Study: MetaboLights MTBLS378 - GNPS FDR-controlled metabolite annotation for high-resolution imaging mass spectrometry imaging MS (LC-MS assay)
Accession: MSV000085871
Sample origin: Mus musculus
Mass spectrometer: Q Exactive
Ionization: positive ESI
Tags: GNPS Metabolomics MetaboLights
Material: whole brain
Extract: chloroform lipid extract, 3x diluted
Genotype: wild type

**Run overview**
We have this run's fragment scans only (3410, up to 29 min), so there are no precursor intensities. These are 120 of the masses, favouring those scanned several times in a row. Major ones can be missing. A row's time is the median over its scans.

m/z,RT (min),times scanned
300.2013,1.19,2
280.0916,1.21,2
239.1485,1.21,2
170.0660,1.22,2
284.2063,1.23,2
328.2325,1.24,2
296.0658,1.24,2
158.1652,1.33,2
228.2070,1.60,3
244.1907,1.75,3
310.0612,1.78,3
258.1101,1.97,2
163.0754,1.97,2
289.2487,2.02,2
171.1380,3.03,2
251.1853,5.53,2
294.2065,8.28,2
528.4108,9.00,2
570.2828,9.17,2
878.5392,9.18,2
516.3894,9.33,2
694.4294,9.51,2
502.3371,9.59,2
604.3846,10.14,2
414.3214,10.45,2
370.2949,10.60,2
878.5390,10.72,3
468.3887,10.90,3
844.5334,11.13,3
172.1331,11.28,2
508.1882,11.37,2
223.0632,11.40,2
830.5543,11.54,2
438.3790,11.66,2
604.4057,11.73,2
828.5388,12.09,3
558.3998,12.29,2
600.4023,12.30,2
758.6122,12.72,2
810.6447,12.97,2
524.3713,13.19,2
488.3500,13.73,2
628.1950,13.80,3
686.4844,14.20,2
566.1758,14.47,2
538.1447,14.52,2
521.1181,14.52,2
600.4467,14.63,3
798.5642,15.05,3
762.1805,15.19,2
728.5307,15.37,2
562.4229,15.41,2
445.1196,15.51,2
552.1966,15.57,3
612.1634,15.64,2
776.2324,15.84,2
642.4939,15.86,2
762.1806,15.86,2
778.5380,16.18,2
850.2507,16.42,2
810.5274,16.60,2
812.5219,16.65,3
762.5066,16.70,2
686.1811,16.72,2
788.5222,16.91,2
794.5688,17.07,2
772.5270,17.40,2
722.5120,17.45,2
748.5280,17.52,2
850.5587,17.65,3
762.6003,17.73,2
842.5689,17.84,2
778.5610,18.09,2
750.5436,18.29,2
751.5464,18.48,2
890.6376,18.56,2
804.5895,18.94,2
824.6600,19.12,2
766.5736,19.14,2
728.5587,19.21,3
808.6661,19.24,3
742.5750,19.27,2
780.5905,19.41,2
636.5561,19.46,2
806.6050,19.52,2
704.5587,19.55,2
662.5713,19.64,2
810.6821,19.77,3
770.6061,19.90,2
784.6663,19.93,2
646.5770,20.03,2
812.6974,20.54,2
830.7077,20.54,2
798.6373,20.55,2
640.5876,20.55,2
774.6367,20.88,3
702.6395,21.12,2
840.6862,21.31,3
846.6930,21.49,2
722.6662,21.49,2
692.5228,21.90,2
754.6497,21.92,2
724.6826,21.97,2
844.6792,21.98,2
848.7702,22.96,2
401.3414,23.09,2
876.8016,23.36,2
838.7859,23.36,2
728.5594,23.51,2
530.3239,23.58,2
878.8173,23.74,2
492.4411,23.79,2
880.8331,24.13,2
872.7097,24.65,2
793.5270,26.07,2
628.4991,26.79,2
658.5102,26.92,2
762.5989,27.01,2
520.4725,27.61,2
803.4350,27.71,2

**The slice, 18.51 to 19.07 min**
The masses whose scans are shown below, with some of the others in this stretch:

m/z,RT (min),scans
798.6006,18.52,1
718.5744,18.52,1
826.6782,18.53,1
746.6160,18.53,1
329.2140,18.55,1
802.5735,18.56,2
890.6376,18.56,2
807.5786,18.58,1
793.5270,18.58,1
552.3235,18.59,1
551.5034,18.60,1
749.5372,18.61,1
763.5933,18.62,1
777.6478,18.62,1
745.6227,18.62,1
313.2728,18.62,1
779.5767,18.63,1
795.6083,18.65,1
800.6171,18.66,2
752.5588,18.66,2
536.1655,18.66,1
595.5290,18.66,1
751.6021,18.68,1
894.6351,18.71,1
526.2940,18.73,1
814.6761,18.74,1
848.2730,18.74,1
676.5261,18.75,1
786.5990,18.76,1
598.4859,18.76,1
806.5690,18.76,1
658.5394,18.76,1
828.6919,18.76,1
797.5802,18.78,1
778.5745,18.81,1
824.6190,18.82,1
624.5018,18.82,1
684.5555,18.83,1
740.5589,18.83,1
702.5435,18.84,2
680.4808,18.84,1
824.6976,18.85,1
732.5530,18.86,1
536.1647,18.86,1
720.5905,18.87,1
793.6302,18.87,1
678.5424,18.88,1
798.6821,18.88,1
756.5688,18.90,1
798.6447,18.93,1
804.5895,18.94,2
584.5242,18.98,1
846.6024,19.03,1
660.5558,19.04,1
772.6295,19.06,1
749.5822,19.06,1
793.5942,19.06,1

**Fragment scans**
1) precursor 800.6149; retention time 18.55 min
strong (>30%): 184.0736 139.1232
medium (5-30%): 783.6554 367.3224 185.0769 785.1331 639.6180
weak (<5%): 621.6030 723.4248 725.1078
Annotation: Tentative composition C45H87NO8P+. Much of the strong signal is not assigned to this ion.

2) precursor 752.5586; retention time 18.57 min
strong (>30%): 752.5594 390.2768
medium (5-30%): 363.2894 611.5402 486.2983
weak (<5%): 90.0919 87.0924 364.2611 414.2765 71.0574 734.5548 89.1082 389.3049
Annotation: Ion C43H79NO7P+, likely [M+H]+ of C43H78NO7P; structure open. Confidence 0.96. Likely class: Glycerophospholipids.
Assigned peaks:
  752.5594 C43H79NO7P+ (precursor)
  611.5402 C41H71O3+
  486.2983 C25H45NO6P+
  363.2894 C23H39O3+
  90.0919 C4H12NO+

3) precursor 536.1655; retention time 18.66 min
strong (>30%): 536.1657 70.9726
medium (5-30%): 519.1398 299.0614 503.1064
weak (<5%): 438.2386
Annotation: Reads as siloxane background ion. A better scan would help confirm this. Confidence 0.93.

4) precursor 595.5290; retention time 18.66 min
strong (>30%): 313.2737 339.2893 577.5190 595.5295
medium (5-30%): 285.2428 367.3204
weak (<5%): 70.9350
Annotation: Tentative composition C37H71O5+.
Assigned peaks:
  595.5295 C37H71O5+ (precursor)
  577.5190 C37H69O4+ (H2O lost)
  367.3204 C23H43O3+
  339.2893 C21H39O3+
  313.2737 C19H37O3+
  285.2428 C17H33O3+

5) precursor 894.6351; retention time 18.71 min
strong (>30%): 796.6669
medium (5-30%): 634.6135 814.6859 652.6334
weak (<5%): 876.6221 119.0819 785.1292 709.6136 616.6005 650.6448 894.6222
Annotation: Ion C47H92NO12S+, likely [M+H]+ of C47H91NO12S; structure open. Confidence 0.87. Likely class: Sphingolipids. A better scan would help confirm this.
Assigned peaks:
  876.6221 C47H90NO11S+ (H2O lost)
  796.6669 C47H90NO8+ (H2O4S lost)
  634.6135 C41H80NO3+

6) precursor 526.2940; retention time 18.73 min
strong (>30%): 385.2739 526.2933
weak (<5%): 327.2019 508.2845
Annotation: Composition C27H45NO7P+; not identified further. Confidence 0.96. Likely class: Glycerophospholipids.
Assigned peaks:
  526.2933 C27H45NO7P+ (precursor)
  385.2739 C25H37O3+

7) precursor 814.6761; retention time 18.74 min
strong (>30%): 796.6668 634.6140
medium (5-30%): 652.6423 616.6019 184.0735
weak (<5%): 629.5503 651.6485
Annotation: Probably HexCer 41:1;O3, C47H91NO9, as [M+H]+. Confidence 0.80.
Assigned peaks:
  796.6668 C47H90NO8+ (H2O lost)
  652.6423 C45H82NO+
  634.6140 C41H80NO3+
  616.6019 C41H78NO2+

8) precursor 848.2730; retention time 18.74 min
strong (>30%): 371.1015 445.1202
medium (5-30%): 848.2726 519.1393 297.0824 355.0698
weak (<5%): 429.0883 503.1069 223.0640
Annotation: Reads as siloxane background ion. A better scan would help confirm this. Confidence 0.93.

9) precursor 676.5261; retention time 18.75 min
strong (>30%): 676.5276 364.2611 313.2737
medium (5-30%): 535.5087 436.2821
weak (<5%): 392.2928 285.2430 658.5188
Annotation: A weak lead: PE O-32:1, C37H74NO7P, [M+H]+. Confidence 0.62.
Assigned peaks:
  676.5276 C37H75NO7P+ (precursor)
  535.5087 C35H67O3+
  436.2821 C21H43NO6P+
  392.2928 C20H43NO4P+
  313.2737 C19H37O3+

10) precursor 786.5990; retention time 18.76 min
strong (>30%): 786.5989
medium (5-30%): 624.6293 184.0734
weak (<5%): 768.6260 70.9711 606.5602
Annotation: phosphatidylcholine; PC 36:2; C44H84NO8P; [M+H]+.
Assigned peaks:
  786.5989 C44H85NO8P+ (precursor)
  624.6293 C40H82NO3+
  184.0734 C5H15NO4P+

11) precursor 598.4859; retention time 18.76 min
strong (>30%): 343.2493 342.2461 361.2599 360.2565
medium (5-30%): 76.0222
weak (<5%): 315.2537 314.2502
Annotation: Composition C35H68NO4S+; not identified further. A better scan would help confirm this. Much of the strong signal is not assigned to this ion.

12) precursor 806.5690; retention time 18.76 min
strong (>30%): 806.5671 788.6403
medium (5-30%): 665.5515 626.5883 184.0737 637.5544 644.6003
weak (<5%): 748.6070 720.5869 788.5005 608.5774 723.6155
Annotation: Tentative composition C46H81NO8P+. Confidence 0.75.
Assigned peaks:
  806.5671 C46H81NO8P+ (precursor)
  665.5515 C44H73O4+
  644.6003 C42H78NO3+
  626.5883 C42H76NO2+
  184.0737 C5H15NO4P+

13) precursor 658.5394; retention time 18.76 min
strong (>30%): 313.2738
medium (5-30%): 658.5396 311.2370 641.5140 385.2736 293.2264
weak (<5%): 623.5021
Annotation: Lipid: DG 16:0_22:6 (C41H68O5, [M+NH4]+).
Assigned peaks:
  658.5396 C41H72NO5+ (precursor)
  641.5140 C41H69O5+ (NH3 lost)
  385.2736 C25H37O3+
  313.2738 C19H37O3+
  311.2370 C22H31O+
  293.2264 C22H29+

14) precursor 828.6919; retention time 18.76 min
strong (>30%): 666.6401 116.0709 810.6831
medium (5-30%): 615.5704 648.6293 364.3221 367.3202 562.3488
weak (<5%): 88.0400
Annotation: Ion C48H94NO9+, likely [M+H]+ of C48H93NO9; structure open. Confidence 0.81.
Structure candidates for C48H93NO9 [M+H]+, most likely first:
  CCCCCCCCCCCCCC=CC(O)C(COC1OC(CO)C(O)C(O)C1O)NC(=O)OCCCCCCCCCCCCCCCCCCCCCCC (0.12)
  not listed (0.88)
Assigned peaks:
  810.6831 C48H92NO8+ (H2O lost)
  666.6401 C42H84NO4+
  648.6293 C42H82NO3+
  367.3202 C23H43O3+
  364.3221 C23H42NO2+
  116.0709 C5H10NO2+

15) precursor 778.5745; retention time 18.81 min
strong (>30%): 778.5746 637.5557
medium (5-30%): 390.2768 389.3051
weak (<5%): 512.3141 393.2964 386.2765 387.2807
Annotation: Ion C45H81NO7P+, likely [M+H]+ of C45H80NO7P; structure open. Confidence 0.99. Likely class: Glycerophospholipids.
Assigned peaks:
  778.5746 C45H81NO7P+ (precursor)
  637.5557 C43H73O3+
  512.3141 C27H47NO6P+
  389.3051 C25H41O3+

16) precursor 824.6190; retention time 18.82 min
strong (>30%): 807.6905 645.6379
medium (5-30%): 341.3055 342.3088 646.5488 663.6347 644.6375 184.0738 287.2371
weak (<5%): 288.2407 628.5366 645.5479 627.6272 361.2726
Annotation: Tentative composition C47H87NO8P+. Much of the strong signal is not assigned to this ion.

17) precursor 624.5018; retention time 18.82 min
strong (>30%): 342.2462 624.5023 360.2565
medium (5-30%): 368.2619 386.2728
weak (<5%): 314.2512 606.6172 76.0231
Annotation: Formula candidates: C40H66NO4+, score 0.27; C37H70NO4S+, score 0.12.

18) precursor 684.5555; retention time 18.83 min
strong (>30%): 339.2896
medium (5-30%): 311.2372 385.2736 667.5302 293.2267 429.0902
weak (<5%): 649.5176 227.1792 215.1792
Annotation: Lipid: DG 18:1_22:6 (C43H70O5, [M+NH4]+). Chain lengths come from the fragments; sn-positions and double-bond positions are open.
Assigned peaks:
  667.5302 C43H71O5+ (NH3 lost)
  649.5176 C43H69O4+ (H2O + NH3 lost)
  385.2736 C25H37O3+
  339.2896 C21H39O3+
  311.2372 C22H31O+
  293.2267 C22H29+

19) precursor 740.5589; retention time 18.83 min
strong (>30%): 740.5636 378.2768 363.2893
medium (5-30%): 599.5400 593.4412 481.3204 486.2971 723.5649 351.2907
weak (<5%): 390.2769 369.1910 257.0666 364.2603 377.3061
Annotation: Ion C42H79NO7P+, likely [M+H]+ of C42H78NO7P; structure open. Confidence 0.84. Likely class: Glycerophospholipids.
Assigned peaks:
  740.5636 C42H79NO7P+ (precursor)
  599.5400 C40H71O3+
  486.2971 C25H45NO6P+
  363.2893 C23H39O3+
  351.2907 C22H39O3+

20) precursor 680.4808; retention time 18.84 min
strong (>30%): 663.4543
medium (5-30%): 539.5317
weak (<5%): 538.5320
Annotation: Tentatively Tris(2,4-di-tert-butylphenyl)phosphate, CC(C)(C)c1ccc(OP(=O)(Oc2ccc(C(C)(C)C)cc2C(C)(C)C)Oc2ccc(C(C)(C)C)cc2C(C)(C)C)c(C(C)(C)C)c1 (C42H63O4P, [M+NH4]+). A better scan would help confirm this. Confidence 0.69.
Structure candidates for C42H63O4P [M+NH4]+, most likely first:
  Tris(2,4-di-tert-butylphenyl)phosphate, CC(C)(C)c1ccc(OP(=O)(Oc2ccc(C(C)(C)C)cc2C(C)(C)C)Oc2ccc(C(C)(C)C)cc2C(C)(C)C)c(C(C)(C)C)c1 (0.69)
  not listed (0.31)
Assigned peaks:
  663.4543 C42H64O4P+ (NH3 lost)

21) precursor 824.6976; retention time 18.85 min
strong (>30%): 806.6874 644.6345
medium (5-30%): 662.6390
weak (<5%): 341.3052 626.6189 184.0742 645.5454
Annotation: [M+H]+ of HexCer 43:2;O2, C49H93NO8. Confidence 0.97.
Assigned peaks:
  806.6874 C49H92NO7+ (H2O lost)
  644.6345 C43H82NO2+
  341.3052 C21H41O3+

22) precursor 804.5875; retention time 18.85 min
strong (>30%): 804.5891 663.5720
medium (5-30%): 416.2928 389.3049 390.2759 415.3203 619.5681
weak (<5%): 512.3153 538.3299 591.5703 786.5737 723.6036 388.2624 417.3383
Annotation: A weak lead: PE O-42:7, C47H82NO7P, [M+H]+. Confidence 0.51.
Assigned peaks:
  804.5891 C47H83NO7P+ (precursor)
  786.5737 C47H81NO6P+ (H2O lost)
  663.5720 C45H75O3+
  619.5681 C40H75O4+
  591.5703 C39H75O3+
  538.3299 C29H49NO6P+
  512.3153 C27H47NO6P+
  415.3203 C27H43O3+
  390.2759 C20H41NO4P+
  389.3049 C25H41O3+

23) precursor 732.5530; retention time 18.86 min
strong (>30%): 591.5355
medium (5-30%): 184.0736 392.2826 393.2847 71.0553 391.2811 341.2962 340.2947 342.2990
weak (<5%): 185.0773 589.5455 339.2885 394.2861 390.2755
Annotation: Composition C40H79NO8P+; not identified further. Confidence 0.99. Likely class: Glycerophospholipids.
Assigned peaks:
  591.5355 C38H71O4+
  392.2826 C23H38NO4+
  342.2990 C20H40NO3+
  184.0736 C5H15NO4P+

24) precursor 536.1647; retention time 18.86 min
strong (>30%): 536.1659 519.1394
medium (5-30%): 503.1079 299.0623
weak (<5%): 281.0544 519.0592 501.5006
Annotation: Reads as siloxane background ion. A better scan would help confirm this. Confidence 0.93.

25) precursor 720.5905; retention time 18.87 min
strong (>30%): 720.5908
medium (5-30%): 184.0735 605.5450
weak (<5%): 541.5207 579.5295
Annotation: Probably PC O-32:0, C40H82NO7P, as [M+H]+. Confidence 0.83.
Assigned peaks:
  720.5908 C40H83NO7P+ (precursor)
  541.5207 C34H69O4+
  184.0735 C5H15NO4P+

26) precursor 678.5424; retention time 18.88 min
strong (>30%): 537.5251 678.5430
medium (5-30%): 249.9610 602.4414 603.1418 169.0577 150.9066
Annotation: Tentative composition C37H77NO7P+. Confidence 0.67.
Assigned peaks:
  678.5430 C37H77NO7P+ (precursor)
  537.5251 C35H69O3+

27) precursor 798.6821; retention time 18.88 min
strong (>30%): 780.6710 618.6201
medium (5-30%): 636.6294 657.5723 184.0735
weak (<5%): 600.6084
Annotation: Ion C47H92NO8+, likely [M+H]+ of C47H91NO8; structure open. Confidence 0.97. Likely class: Sphingolipids.
Assigned peaks:
  780.6710 C47H90NO7+ (H2O lost)
  657.5723 C39H77O7+
  636.6294 C41H82NO3+
  618.6201 C41H80NO2+
  600.6084 C41H78NO+

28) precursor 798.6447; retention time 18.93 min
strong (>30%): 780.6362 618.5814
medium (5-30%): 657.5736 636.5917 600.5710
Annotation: Ion C46H88NO9+, likely [M+H]+ of C46H87NO9; structure open. Confidence 0.98. Likely class: Sphingolipids.
Assigned peaks:
  780.6362 C46H86NO8+ (H2O lost)
  657.5736 C39H77O7+
  636.5917 C40H78NO4+
  618.5814 C40H76NO3+
  600.5710 C40H74NO2+

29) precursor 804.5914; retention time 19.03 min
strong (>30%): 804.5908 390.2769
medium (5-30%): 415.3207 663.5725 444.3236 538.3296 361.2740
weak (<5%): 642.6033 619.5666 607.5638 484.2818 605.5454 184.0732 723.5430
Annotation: A weak lead: PE O-42:7, C47H82NO7P, [M+H]+. Confidence 0.50.
Assigned peaks:
  804.5908 C47H83NO7P+ (precursor)
  663.5725 C45H75O3+
  619.5666 C40H75O4+
  538.3296 C29H49NO6P+
  484.2818 C25H43NO6P+
  444.3236 C24H47NO4P+
  415.3207 C27H43O3+
  361.2740 C23H37O3+

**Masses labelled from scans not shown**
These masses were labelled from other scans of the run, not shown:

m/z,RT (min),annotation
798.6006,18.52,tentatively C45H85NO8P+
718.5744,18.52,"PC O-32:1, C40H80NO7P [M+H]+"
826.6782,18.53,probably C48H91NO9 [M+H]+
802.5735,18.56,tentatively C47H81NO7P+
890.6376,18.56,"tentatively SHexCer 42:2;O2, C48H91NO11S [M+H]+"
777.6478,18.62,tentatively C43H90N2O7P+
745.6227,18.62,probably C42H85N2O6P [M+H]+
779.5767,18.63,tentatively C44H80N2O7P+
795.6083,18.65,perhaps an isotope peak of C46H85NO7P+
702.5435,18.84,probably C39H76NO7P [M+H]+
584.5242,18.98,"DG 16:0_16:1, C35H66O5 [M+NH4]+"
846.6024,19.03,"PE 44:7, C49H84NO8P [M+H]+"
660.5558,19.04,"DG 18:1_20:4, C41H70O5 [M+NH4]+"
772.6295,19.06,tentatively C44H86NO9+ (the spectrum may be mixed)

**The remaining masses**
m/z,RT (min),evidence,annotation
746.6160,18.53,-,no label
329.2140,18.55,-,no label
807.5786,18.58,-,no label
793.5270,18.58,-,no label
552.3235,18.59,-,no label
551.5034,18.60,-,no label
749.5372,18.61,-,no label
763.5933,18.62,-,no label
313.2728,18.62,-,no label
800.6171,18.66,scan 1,tentatively C45H87NO8P+ (the spectrum may be mixed)
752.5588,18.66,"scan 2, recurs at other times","probably C43H78NO7P [M+H]+ (perhaps background, or a peak's tail)"
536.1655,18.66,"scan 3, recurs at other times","probably a siloxane background ion (perhaps background, or a peak's tail)"
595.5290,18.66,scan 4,tentatively C37H71O5+
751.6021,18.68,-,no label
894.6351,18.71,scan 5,probably C47H91NO12S [M+H]+
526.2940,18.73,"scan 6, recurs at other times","C27H45NO7P+ (perhaps background, or a peak's tail)"
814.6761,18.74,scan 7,"likely HexCer 41:1;O3, C47H91NO9 [M+H]+"
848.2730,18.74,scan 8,probably a siloxane background ion
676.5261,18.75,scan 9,"tentatively PE O-32:1, C37H74NO7P [M+H]+"
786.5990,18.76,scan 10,"PC 36:2, C44H84NO8P [M+H]+"
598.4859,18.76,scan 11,probably C35H68NO4S+ (the spectrum may be mixed)
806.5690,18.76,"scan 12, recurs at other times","tentatively C46H81NO8P+ (perhaps background, or a peak's tail)"
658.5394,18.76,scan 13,"DG 16:0_22:6, C41H68O5 [M+NH4]+"
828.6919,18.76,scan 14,probably C48H93NO9 [M+H]+
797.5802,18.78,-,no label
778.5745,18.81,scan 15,probably C45H80NO7P [M+H]+
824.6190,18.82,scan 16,tentatively C47H87NO8P+ (the spectrum may be mixed)
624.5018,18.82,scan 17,no label
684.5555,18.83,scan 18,"DG 18:1_22:6, C43H70O5 [M+NH4]+"
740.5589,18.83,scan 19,probably C42H78NO7P [M+H]+
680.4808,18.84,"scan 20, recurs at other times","tentatively Tris(2,4-di-tert-butylphenyl)phosphate, C42H63O4P [M+NH4]+, usually a lab contaminant (perhaps background, or a peak's tail)"
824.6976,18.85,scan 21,"HexCer 43:2;O2, C49H93NO8 [M+H]+"
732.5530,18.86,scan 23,C40H79NO8P+
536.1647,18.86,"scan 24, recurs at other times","probably a siloxane background ion (perhaps background, or a peak's tail)"
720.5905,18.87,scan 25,"likely PC O-32:0, C40H82NO7P [M+H]+"
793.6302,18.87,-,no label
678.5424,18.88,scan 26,tentatively C37H77NO7P+
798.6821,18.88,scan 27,probably C47H91NO8 [M+H]+
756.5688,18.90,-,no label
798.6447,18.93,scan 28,probably C46H87NO9 [M+H]+
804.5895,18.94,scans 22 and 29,"tentatively PE O-42:7, C47H82NO7P [M+H]+"
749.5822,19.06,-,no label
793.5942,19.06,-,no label